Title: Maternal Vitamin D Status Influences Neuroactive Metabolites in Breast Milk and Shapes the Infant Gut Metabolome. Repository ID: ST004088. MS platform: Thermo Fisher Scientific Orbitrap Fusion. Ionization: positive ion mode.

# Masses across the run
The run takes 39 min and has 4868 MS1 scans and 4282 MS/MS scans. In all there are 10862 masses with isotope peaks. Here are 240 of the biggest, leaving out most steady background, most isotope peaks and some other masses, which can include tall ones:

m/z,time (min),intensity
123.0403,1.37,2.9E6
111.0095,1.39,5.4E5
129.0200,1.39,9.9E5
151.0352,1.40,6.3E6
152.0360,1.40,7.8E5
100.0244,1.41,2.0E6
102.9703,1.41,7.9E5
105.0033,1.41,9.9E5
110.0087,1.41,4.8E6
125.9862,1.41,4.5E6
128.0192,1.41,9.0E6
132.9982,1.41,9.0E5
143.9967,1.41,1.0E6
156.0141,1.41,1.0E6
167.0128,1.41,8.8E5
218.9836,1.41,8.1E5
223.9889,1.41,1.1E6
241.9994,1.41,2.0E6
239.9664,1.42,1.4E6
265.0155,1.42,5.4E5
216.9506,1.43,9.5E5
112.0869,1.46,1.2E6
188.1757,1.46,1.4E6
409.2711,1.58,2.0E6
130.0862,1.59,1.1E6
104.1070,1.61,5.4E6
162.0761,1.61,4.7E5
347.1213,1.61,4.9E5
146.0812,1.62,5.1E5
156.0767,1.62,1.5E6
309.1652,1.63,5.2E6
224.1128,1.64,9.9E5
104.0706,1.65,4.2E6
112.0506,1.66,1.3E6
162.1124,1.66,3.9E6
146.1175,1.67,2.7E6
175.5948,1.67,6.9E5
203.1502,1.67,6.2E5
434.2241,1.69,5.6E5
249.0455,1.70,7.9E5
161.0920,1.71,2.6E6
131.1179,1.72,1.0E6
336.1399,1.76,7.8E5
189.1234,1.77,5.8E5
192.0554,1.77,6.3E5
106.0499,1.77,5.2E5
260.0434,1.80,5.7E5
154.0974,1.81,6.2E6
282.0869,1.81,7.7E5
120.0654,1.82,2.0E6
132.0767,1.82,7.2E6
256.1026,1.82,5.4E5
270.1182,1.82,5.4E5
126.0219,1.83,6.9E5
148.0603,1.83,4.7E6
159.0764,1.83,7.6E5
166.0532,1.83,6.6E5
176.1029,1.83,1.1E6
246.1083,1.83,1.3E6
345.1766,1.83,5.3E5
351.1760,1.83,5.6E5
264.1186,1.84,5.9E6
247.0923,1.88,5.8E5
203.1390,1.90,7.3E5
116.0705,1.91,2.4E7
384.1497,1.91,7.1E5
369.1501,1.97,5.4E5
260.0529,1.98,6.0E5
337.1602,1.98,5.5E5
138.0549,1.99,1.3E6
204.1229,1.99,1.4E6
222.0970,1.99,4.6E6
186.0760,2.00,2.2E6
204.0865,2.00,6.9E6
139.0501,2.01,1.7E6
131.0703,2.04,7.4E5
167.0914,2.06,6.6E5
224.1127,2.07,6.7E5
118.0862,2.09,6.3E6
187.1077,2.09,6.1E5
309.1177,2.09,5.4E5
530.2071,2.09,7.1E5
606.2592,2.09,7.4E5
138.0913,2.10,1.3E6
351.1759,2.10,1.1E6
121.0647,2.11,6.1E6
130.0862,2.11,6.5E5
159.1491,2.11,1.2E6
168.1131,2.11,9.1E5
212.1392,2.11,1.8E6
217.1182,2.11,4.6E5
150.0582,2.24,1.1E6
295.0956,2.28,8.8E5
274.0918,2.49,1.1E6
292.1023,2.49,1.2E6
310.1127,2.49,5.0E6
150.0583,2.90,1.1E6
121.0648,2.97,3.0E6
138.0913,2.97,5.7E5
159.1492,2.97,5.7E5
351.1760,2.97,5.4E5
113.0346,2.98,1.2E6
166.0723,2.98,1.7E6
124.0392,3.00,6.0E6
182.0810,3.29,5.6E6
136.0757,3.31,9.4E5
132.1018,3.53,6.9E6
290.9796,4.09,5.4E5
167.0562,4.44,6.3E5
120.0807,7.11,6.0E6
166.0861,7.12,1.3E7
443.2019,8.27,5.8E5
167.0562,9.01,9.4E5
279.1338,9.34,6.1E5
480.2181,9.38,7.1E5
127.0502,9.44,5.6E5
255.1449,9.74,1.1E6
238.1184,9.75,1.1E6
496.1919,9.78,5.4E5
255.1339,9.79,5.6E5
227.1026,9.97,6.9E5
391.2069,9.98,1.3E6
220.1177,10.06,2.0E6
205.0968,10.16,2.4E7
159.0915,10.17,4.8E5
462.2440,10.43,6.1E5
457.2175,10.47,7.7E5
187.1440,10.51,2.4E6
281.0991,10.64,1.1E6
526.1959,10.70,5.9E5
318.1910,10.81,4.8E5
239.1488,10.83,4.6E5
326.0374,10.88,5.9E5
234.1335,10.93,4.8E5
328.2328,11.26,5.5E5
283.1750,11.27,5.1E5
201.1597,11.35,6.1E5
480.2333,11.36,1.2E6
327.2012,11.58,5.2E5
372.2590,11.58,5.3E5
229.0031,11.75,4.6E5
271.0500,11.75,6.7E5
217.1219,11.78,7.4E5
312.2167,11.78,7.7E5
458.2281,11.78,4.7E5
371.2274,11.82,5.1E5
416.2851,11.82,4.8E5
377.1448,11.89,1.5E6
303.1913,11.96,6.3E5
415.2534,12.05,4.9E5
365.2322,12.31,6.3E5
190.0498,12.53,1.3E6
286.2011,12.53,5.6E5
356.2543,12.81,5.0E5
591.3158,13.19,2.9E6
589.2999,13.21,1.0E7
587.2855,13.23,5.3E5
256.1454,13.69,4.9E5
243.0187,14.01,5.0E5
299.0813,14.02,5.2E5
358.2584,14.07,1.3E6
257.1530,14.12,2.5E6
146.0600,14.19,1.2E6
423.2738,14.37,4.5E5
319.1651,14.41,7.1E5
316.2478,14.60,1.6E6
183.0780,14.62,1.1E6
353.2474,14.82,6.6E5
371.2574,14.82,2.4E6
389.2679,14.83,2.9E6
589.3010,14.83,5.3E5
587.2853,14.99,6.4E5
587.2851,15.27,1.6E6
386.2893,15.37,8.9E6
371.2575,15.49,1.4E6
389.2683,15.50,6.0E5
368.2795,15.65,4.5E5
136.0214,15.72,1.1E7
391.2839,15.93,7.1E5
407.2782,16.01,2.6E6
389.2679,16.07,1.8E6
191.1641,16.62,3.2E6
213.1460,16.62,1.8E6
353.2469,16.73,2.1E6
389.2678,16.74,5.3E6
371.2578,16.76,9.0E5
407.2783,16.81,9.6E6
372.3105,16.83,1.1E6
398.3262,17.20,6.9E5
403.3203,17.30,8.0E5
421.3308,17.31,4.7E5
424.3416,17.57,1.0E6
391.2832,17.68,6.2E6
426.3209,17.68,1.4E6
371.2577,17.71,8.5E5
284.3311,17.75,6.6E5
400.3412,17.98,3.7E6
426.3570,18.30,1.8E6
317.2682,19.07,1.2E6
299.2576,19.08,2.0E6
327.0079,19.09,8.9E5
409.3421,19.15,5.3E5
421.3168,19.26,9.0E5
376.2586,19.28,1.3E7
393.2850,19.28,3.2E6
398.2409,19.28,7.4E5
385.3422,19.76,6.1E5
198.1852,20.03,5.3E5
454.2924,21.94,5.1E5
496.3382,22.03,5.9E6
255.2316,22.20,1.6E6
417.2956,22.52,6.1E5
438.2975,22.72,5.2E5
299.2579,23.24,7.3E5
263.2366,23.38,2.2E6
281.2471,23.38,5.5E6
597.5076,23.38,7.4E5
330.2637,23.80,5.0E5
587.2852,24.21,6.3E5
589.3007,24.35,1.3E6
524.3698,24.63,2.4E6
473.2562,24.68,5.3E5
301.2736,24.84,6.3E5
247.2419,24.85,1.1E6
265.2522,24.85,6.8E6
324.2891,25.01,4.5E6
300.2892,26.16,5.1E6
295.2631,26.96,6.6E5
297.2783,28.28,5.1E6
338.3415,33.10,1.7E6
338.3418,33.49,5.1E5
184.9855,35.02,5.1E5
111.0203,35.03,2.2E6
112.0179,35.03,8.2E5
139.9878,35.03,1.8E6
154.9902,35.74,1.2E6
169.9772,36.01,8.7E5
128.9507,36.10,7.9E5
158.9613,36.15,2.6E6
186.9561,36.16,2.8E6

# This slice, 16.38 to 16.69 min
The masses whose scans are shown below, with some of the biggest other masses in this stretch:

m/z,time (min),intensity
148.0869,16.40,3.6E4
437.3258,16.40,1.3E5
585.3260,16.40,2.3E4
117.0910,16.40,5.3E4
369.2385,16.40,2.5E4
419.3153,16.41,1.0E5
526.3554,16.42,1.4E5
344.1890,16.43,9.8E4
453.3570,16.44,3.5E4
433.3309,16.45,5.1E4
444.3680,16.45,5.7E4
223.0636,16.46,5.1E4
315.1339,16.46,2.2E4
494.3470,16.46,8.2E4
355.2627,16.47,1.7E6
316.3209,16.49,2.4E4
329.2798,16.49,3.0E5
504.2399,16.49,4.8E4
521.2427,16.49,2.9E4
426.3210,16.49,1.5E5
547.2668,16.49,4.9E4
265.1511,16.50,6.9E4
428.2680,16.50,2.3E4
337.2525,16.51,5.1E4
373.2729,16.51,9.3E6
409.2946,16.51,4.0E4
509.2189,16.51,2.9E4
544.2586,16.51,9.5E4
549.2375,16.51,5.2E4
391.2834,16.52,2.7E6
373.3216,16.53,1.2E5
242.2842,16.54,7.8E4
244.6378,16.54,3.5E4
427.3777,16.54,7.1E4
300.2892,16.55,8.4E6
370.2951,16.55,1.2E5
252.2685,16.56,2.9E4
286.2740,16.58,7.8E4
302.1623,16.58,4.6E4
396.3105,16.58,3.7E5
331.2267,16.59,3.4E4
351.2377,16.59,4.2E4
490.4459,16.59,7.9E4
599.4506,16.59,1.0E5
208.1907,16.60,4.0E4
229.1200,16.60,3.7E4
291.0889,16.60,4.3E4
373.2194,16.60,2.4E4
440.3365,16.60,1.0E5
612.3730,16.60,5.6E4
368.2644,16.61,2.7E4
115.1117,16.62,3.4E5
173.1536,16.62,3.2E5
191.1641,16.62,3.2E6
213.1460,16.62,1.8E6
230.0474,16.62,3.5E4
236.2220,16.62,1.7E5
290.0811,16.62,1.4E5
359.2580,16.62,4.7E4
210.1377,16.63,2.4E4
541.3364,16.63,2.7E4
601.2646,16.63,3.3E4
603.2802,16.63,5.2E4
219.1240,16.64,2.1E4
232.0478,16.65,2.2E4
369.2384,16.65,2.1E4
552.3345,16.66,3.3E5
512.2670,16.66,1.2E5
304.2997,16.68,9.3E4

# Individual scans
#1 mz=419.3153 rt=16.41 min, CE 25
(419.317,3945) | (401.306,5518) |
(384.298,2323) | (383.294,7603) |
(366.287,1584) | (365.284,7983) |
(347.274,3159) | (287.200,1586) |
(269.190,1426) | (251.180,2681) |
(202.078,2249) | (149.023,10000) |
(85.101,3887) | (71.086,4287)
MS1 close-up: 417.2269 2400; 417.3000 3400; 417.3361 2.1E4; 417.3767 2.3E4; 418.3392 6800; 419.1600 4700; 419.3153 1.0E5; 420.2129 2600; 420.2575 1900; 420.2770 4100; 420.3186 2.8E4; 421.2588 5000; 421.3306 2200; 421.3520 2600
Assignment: The ion is C26H43O4+.
Peaks: m/z 71.086 C5H11+ | m/z 85.101 C6H13+ | m/z 149.023 C8H5O3+ | m/z 287.200 C19H27O2+ | m/z 347.274 C26H35+ | m/z 365.284 C26H37O+ (loss of 3 H2O) | m/z 383.294 C26H39O2+ (loss of 2 H2O) | m/z 401.306 C26H41O3+ (loss of H2O) | m/z 419.317 precursor

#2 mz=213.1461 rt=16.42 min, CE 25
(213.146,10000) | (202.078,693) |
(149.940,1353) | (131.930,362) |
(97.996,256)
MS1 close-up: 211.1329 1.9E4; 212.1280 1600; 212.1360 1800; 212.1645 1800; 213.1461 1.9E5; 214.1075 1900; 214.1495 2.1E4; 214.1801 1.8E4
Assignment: Likely inorganic or metal-containing ion. A better scan would help confirm this.

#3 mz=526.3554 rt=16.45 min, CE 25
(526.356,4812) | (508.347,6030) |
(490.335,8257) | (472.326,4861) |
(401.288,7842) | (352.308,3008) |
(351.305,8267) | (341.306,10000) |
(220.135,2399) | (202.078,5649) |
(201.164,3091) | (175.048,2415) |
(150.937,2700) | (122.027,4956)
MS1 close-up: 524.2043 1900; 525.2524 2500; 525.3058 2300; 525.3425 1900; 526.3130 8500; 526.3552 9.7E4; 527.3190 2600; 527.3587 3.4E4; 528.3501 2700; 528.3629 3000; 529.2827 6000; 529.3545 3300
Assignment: Best ion formula, uncertain: C29H52NO5S+.
Peaks: m/z 122.027 C3H8NO2S+ | m/z 201.164 C15H21+ | m/z 341.306 C21H41O3+ | m/z 351.305 C26H39+ | m/z 401.288 C26H41OS+ | m/z 472.326 C29H46NO2S+ (loss of 3 H2O) | m/z 490.335 C29H48NO3S+ (loss of 2 H2O) | m/z 508.347 C29H50NO4S+ (loss of H2O) | m/z 526.356 precursor
Ranked candidates for C29H51NO5S [M+H]+: CCC1C(O)C2C3CCC(C(C)CCC(=O)NS(=O)(=O)C(C)C)C3(C)CCC2C2(C)CCC(O)CC12, p=36% | CCC1C(O)C2C3CCC(C(C)CCC(=O)NCCS(C)(=O)=O)C3(C)CCC2C2(C)CCC(O)CC12, p=5% | CC(C)C(CS(=O)(=O)O)NC(=O)CCC(C)C1CCC2C3CCC4CC(O)CCC4(C)C3CCC12C, p=3% | other, p=56%

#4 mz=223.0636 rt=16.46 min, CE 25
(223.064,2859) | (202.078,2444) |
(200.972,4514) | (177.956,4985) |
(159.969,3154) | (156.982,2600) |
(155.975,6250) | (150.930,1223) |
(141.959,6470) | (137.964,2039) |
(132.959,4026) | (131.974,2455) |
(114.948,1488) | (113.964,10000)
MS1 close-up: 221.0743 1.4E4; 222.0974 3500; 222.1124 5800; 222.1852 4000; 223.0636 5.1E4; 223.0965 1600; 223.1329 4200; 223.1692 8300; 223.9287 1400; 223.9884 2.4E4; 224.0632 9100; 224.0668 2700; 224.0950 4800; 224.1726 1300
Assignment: Likely inorganic or metal-containing ion. A better scan would help confirm this.

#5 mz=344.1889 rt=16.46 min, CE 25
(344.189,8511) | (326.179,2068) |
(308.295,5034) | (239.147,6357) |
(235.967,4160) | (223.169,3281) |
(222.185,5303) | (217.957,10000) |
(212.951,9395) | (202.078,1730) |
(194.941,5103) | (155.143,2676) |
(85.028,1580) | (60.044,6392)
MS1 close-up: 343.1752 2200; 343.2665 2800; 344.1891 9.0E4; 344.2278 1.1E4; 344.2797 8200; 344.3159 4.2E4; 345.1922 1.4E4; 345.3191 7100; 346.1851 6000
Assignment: Best ion formula, uncertain: C17H30NO4S+. This spectrum alone may not be enough to confirm it.

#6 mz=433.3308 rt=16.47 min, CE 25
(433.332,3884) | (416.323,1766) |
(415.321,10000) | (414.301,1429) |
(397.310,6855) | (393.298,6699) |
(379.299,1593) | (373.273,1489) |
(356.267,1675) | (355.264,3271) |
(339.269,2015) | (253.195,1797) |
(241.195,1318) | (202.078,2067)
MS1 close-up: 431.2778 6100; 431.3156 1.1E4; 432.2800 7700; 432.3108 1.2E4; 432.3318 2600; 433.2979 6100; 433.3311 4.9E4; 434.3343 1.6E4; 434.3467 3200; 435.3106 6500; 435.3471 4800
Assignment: The ion is C27H45O4+.
Peaks: m/z 241.195 C18H25+ | m/z 339.269 C24H35O+ | m/z 355.264 C24H35O2+ | m/z 373.273 C24H37O3+ (loss of C3H8O) | m/z 379.299 C27H39O+ (loss of 3 H2O) | m/z 397.310 C27H41O2+ (loss of 2 H2O) | m/z 415.321 C27H43O3+ (loss of H2O) | m/z 433.332 precursor

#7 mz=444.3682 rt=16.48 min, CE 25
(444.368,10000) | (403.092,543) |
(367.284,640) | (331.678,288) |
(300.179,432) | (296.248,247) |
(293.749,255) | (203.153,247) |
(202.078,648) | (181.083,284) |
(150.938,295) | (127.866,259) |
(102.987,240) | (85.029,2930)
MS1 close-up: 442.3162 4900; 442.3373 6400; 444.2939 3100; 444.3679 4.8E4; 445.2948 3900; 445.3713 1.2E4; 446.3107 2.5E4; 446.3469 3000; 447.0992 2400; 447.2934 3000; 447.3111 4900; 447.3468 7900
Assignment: The ion is C25H50NO5+. A better scan would help confirm this.
Peaks: m/z 85.029 C4H5O2+ | m/z 367.284 C22H39O4+ | m/z 444.368 precursor

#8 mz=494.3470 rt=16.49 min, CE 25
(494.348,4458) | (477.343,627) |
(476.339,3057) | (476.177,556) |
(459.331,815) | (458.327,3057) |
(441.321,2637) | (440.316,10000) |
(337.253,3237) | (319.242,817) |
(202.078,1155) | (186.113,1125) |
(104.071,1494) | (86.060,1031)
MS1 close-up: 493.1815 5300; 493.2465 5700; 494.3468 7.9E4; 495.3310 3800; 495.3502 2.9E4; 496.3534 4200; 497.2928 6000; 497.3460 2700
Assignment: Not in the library, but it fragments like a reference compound (CC(CCC(=O)OC1CCNCC1)C1CCC2C3C(O)CC4CC(O)CCC4(C)C3CC(O)C12C) offset by +1.9793 = +O -CH2. Formula C28H47NO6, [M+H]+. Treat the relationship as a lead only.
Peaks: m/z 86.060 C4H8NO+ | m/z 104.071 C4H10NO2+ | m/z 186.113 C9H16NO3+ | m/z 440.316 C28H42NO3+ (loss of 3 H2O) | m/z 458.327 C28H44NO4+ (loss of 2 H2O) | m/z 476.339 C28H46NO5+ (loss of H2O) | m/z 494.348 precursor

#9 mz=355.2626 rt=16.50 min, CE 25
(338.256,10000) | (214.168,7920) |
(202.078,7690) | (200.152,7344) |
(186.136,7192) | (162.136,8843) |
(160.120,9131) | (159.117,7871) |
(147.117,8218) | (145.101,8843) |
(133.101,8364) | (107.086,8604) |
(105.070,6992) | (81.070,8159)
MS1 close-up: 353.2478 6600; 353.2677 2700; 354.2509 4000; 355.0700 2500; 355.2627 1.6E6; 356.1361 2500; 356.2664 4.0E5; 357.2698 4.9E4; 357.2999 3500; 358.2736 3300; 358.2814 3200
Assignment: Best ion formula, uncertain: C24H35O2+. Possibly formed in the source. Much of the strong signal is not assigned to this ion.

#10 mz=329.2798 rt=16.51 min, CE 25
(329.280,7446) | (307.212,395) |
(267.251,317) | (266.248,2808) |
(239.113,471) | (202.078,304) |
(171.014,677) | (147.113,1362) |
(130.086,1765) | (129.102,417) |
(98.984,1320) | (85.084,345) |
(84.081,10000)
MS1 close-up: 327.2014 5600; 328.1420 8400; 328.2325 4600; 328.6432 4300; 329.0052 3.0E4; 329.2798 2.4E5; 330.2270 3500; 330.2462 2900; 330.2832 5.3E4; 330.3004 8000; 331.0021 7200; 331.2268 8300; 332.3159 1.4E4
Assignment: Lauroyl Lysine, C18H36N2O3, [M+H]+, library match (level 2). SMILES CCCCCCCCCCCC(=O)NCCCCC(N)C(=O)O The spectrum does not place double bonds or branches.
Peaks: m/z 84.081 C5H10N+ | m/z 129.102 C6H13N2O+ | m/z 130.086 C6H12NO2+ | m/z 147.113 C6H15N2O2+ | m/z 266.248 C17H32NO+ (loss of CH5NO2) | m/z 329.280 precursor

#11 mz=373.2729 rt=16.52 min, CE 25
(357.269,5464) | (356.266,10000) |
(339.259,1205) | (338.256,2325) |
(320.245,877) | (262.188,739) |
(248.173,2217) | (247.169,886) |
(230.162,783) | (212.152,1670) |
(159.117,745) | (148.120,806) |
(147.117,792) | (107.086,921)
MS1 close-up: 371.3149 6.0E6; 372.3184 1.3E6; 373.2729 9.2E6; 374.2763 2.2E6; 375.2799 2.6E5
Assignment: The ion is C24H37O3+. Much of the strong signal is not assigned to this ion.

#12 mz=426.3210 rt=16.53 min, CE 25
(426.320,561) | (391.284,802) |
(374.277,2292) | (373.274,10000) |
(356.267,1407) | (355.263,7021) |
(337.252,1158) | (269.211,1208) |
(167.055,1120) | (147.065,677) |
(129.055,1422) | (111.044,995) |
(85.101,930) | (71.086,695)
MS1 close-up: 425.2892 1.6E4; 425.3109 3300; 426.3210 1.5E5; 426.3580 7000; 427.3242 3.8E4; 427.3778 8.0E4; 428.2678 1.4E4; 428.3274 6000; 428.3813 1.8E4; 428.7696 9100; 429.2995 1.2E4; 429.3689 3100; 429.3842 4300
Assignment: C24H40O5, [M+NH4]+: cholic acid or an isomer (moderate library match). OC(=O)CCC(C)C1CCC2C3C(O)CC4CC(O)CCC4(C)C3CC(O)C12C. (Steroids and steroid derivatives).
Peaks: m/z 337.252 C24H33O+ | m/z 355.263 C24H35O2+ | m/z 373.274 C24H37O3+ (loss of 2 H2O + NH3) | m/z 391.284 C24H39O4+ (loss of H2O + NH3) | m/z 426.320 precursor

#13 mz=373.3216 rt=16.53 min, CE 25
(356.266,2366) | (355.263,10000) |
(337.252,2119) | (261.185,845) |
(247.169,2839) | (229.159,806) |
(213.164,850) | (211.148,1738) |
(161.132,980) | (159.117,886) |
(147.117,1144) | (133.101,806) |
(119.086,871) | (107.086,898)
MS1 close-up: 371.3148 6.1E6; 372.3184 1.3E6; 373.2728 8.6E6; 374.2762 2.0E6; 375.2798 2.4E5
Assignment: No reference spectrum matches. No formula scored well. By mass alone: 161.132 C12H17+, 159.117 C12H15+, 147.117 C11H15+, 133.101 C10H13+, 119.086 C9H11+, 107.086 C8H11+. The spectrum may be mixed.

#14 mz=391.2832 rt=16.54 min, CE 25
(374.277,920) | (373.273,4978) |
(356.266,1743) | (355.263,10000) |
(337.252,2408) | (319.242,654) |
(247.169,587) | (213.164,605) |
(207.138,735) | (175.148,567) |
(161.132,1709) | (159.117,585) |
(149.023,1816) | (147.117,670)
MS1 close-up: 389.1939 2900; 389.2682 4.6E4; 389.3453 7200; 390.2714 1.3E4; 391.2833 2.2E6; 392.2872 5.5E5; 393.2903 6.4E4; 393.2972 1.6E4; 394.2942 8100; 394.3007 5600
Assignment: Appears at about the same time as scan 12, and together they fit one molecule, C24H40O5, as [M+NH4]+ there and [M+H-H2O]+ here. That would make the ion C24H39O4+.
Peaks: m/z 147.117 C11H15+ | m/z 149.023 C8H5O3+ | m/z 159.117 C12H15+ | m/z 161.132 C12H17+ | m/z 175.148 C13H19+ | m/z 207.138 C13H19O2+ | m/z 213.164 C16H21+ | m/z 247.169 C16H23O2+ | m/z 319.242 C24H31+ | m/z 337.252 C24H33O+ (loss of 3 H2O) | m/z 355.263 C24H35O2+ (loss of 2 H2O) | m/z 373.273 C24H37O3+ (loss of H2O)

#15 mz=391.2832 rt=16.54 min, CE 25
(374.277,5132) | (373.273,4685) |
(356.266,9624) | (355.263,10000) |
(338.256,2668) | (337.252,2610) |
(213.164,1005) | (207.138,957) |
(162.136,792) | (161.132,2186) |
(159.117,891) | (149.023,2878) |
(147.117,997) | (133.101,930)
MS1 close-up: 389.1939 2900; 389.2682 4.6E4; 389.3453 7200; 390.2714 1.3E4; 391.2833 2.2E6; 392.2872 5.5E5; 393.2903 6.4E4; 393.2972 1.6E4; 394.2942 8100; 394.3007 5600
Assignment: Appears at about the same time as scan 12, and together they fit one molecule, C24H40O5, as [M+NH4]+ there and [M+H-H2O]+ here. Likely cholic acid, CC(CCC(=O)O)C1CCC2C3C(O)CC4CC(O)CCC4(C)C3CC(O)C12C or a close isomer (C24H40O5, [M+H-H2O]+). Likely class: Steroids and steroid derivatives.
Peaks: m/z 133.101 C10H13+ | m/z 147.117 C11H15+ | m/z 149.023 C8H5O3+ | m/z 159.117 C12H15+ | m/z 161.132 C12H17+ | m/z 207.138 C13H19O2+ | m/z 213.164 C16H21+ | m/z 337.252 C24H33O+ (loss of 3 H2O) | m/z 355.263 C24H35O2+ (loss of 2 H2O) | m/z 373.273 C24H37O3+ (loss of H2O)
Ranked candidates: cholic acid, CC(CCC(=O)O)C1CCC2C3C(O)CC4CC(O)CCC4(C)C3CC(O)C12C as [M+H-H2O]+, p=18% | CC(CCC(=O)O)C1CCC2C3CCC4CC(O)CCC4(C)C34OC4CC12C as [M+H]+, p=4% | 3beta-Hydroxy-11-oxo-5beta-cholan-24-oic Acid, CC(CCC(=O)O)C1CCC2C3CCC4CC(O)CCC4(C)C3C(=O)CC12C as [M+H]+, p=4% | CC(CCC(=O)O)C1CCC2C3C(O)CC4CC(O)CCC4(C)C3C(O)CC12C as [M+H-H2O]+, p=4% | 3alpha,12alpha,15alpha-Trihydroxy-5beta-cholan-24-oic Acid, CC(CCC(=O)O)C1CC(O)C2C3CCC4CC(O)CCC4(C)C3CC(O)C12C as [M+H-H2O]+, p=4% | other, p=66%

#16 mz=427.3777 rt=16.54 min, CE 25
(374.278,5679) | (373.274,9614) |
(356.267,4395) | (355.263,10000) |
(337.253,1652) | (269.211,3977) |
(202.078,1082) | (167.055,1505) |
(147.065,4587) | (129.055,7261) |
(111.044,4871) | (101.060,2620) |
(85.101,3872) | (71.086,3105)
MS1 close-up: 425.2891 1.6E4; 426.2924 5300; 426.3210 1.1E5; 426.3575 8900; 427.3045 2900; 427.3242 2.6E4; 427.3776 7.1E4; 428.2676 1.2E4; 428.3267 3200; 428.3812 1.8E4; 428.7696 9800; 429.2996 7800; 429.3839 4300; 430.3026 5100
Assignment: The ion is C26H51O4+. A better scan would help confirm this. Much of the strong signal is not assigned to this ion.

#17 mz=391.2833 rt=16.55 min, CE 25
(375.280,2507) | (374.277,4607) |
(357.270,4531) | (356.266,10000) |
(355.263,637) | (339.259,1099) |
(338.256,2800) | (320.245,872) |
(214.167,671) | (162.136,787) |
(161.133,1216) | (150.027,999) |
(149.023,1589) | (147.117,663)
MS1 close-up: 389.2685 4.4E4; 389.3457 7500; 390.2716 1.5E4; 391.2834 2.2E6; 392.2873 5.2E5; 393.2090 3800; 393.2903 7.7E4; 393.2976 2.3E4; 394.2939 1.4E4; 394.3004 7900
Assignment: Appears at about the same time as scan 12, and the two masses fit one molecule, C24H40O5, as [M+NH4]+ there and [M+H-H2O]+ here. That would make the ion C24H39O4+.

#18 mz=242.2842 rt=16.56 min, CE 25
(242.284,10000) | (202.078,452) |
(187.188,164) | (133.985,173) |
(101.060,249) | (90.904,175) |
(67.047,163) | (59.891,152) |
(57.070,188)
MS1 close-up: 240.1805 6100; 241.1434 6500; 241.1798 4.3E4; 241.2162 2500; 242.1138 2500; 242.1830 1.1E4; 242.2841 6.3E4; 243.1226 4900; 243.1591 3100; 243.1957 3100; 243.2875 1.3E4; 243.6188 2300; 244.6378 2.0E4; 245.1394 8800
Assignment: Best ion formula, uncertain: C16H36N+.

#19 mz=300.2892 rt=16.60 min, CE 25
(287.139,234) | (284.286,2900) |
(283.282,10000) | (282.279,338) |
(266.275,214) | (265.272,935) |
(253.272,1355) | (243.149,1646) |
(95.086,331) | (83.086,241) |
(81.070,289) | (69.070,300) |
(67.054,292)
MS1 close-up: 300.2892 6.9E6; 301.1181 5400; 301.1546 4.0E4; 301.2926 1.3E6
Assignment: The ion is C18H38NO2+. Much of the strong signal is not assigned to this ion.

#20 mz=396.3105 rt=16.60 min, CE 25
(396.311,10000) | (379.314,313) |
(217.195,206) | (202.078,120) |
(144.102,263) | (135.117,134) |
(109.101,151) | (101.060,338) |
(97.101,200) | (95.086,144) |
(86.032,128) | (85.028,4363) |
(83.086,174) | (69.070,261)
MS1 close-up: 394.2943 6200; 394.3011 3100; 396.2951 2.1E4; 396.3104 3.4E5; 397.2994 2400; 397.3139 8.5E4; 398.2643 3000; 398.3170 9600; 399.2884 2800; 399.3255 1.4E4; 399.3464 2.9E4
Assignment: Level 3: CAR 16:2 | C23H41NO4 | [M+H]+.
Peaks: m/z 69.070 C5H9+ | m/z 85.028 C4H5O2+ | m/z 97.101 C7H13+ | m/z 101.060 C5H9O2+ | m/z 144.102 C7H14NO2+ | m/z 217.195 C16H25+ | m/z 396.311 precursor

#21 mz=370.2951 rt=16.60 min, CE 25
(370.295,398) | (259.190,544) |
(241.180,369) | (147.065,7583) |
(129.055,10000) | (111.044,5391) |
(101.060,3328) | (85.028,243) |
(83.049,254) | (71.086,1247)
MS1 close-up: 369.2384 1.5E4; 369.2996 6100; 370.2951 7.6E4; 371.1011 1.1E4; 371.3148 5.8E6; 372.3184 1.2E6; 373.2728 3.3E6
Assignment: The ion is C21H40NO4+. Likely class: Fatty Acyls.
Peaks: m/z 71.086 C5H11+ | m/z 101.060 C5H9O2+ | m/z 111.044 C6H7O2+ | m/z 129.055 C6H9O3+ | m/z 147.065 C6H11O4+ | m/z 259.190 C14H27O4+ | m/z 370.295 precursor

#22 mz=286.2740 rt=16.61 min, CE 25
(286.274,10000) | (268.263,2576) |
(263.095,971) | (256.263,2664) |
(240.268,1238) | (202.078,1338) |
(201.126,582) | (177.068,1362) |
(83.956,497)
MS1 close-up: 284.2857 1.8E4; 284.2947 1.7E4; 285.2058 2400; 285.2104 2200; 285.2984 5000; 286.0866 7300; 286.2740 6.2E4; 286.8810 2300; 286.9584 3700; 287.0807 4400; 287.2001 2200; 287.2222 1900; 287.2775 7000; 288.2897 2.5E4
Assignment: The ion is C17H36NO2+.
Peaks: m/z 240.268 C16H34N+ (loss of CH2O2) | m/z 256.263 C16H34NO+ (loss of CH2O) | m/z 268.263 C17H34NO+ (loss of H2O) | m/z 286.274 precursor

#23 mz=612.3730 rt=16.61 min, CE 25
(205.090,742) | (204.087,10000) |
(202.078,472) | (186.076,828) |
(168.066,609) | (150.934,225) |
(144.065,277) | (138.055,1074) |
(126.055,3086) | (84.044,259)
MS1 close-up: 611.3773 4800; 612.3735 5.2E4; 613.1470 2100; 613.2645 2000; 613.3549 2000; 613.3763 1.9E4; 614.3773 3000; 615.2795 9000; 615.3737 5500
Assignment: The ion is C32H54NO10+. Likely class: Steroids and steroid derivatives.
Peaks: m/z 126.055 C6H8NO2+ | m/z 138.055 C7H8NO2+ | m/z 168.066 C8H10NO3+ | m/z 186.076 C8H12NO4+ | m/z 204.087 C8H14NO5+

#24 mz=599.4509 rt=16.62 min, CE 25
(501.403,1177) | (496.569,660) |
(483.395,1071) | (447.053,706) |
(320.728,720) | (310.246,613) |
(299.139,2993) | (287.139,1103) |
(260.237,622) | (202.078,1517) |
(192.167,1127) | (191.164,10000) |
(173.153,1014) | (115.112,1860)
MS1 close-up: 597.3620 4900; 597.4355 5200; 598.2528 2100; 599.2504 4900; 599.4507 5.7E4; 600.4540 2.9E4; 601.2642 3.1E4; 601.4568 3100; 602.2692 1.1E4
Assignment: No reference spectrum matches. No formula scored well. By mass alone: 173.153 C10H21O2+, 115.112 C7H15O+.

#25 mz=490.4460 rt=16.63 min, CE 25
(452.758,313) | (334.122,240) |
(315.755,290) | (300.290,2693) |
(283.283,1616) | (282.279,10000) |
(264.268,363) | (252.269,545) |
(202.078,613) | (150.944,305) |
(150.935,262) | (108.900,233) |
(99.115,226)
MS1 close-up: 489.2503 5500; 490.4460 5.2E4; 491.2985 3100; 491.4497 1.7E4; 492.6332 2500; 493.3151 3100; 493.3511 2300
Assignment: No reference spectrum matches. Candidate ion formulas, none certain: C28H60NO5+, score 0.22.

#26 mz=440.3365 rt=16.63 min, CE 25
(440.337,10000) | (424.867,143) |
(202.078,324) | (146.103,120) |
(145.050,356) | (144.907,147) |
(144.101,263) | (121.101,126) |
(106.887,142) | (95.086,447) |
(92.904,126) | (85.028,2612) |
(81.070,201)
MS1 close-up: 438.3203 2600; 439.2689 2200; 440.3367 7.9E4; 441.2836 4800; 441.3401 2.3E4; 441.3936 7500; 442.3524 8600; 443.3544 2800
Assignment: Level 3: CAR 18:2;O | C25H45NO5 | [M+H]+. Only the carbons, unsaturation and extra oxygens of the chain are known.
Peaks: m/z 81.070 C6H9+ | m/z 85.028 C4H5O2+ | m/z 95.086 C7H11+ | m/z 121.101 C9H13+ | m/z 144.101 C7H14NO2+ | m/z 145.050 C6H9O4+ | m/z 440.337 precursor

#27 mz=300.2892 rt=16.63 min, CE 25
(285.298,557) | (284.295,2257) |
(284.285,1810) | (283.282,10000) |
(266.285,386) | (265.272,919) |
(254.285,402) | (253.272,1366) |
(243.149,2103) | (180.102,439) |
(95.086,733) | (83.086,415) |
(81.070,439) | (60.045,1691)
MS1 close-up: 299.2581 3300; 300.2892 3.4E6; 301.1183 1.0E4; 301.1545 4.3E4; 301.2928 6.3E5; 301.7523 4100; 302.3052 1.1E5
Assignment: C18H38NO2+; most likely C18H37NO2 as [M+H]+. No structure assigned. Much of the strong signal is not assigned to this ion.

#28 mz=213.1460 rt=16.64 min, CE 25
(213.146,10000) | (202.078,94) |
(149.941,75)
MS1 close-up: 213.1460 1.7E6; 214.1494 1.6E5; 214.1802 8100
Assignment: The ion is C10H22NaO3+. Another ion of the same compound would help confirm this.

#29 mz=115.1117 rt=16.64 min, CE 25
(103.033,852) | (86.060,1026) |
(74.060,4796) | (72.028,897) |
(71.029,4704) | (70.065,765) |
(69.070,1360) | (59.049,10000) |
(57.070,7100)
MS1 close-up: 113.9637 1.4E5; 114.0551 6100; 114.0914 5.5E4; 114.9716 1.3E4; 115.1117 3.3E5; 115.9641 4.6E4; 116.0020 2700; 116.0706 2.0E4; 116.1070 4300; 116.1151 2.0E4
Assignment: C7H15O+; most likely C7H14O as [M+H]+. No structure assigned.
Peaks: m/z 57.070 C4H9+ (loss of C3H6O) | m/z 59.049 C3H7O+ (loss of C4H8) | m/z 69.070 C5H9+ (loss of C2H6O)

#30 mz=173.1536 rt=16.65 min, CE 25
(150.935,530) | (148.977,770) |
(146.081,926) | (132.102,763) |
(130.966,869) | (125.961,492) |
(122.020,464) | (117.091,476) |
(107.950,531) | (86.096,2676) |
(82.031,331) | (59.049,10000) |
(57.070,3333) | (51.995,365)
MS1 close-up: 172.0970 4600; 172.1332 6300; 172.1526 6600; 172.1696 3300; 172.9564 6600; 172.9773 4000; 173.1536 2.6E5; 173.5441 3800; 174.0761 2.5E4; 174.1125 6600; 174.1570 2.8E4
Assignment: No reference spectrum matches. No formula scored well. By mass alone: 59.049 C3H7O+, 57.070 C4H9+.

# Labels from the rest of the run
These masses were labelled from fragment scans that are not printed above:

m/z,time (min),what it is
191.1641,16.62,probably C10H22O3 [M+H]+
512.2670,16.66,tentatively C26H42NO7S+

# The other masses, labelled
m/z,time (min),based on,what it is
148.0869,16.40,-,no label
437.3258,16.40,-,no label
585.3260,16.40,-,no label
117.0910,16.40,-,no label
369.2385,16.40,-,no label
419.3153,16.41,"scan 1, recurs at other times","C26H43O4+ (perhaps background, or a peak's tail)"
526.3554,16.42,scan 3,tentatively C29H52NO5S+
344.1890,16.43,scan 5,tentatively C17H30NO4S+
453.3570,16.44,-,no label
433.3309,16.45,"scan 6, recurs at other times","C27H45O4+ (perhaps background, or a peak's tail)"
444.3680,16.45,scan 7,probably C25H50NO5+
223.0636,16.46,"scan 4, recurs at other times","probably an inorganic or metal-containing ion (perhaps background, or a peak's tail)"
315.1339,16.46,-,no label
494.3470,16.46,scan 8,probably C28H47NO6 [M+H]+
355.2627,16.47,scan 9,tentatively C24H35O2+ (the spectrum may be mixed)
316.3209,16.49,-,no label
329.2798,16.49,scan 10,"putatively Lauroyl Lysine or an isomer, C18H36N2O3 [M+H]+"
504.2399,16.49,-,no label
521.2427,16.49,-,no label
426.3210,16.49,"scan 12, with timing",probably [M+NH4]+ of the molecule that gives 391.2834 (likely cholic acid or an isomer)
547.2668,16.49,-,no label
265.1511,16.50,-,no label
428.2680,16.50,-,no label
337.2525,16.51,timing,probably an in-source fragment of the molecule that gives 391.2834 (likely cholic acid or an isomer)
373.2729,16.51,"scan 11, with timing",probably [M+H-2H2O]+ of the molecule that gives 391.2834 (likely cholic acid or an isomer)
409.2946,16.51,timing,probably [M+H]+ of the molecule that gives 391.2834 (likely cholic acid or an isomer)
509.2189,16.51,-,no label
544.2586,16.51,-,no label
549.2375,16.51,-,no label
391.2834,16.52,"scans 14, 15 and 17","likely cholic acid or an isomer, C24H40O5 [M+H-H2O]+"
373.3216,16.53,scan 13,no label
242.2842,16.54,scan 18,tentatively C16H36N+
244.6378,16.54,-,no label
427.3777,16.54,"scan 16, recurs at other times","probably C26H51O4+ (the spectrum may be mixed) (perhaps background, or a peak's tail)"
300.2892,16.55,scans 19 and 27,probably C18H37NO2 [M+H]+ (the spectrum may be mixed)
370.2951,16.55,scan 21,C21H40NO4+
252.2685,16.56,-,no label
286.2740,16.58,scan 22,C17H36NO2+
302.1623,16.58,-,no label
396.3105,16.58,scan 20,"CAR 16:2, C23H41NO4 [M+H]+"
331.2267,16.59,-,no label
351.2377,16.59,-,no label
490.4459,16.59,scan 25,no label
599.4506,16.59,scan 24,no label
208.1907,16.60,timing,probably [M+NH4]+ of the molecule that gives 191.1641 (C10H22O3)
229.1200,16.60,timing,probably [M+K]+ of the molecule that gives 191.1641 (C10H22O3)
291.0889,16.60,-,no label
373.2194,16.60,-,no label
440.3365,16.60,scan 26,"CAR 18:2;O, C25H45NO5 [M+H]+"
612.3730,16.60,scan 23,C32H54NO10+
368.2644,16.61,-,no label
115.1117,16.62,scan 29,probably C7H14O [M+H]+
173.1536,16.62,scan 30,no label
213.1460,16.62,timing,probably [M+Na]+ of the molecule that gives 191.1641 (C10H22O3)
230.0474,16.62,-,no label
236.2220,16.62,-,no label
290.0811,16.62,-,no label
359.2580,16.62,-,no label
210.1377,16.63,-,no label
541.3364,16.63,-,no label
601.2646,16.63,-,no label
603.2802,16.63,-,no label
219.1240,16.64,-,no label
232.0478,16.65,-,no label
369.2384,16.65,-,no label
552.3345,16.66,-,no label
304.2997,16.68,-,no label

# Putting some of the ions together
- At 16.52 min, 5 masses probably come from one molecule, likely cholic acid or an isomer (C24H40O5): 391.2834 [M+H-H2O]+, 409.2946 [M+H]+, 426.3210 [M+NH4]+, 373.2729 [M+H-2H2O]+ and 337.2525 fragment.
- At 16.62 min, 4 masses probably come from one molecule, C10H22O3: 191.1641 [M+H]+, 213.1460 [M+Na]+, 208.1907 [M+NH4]+ and 229.1200 [M+K]+.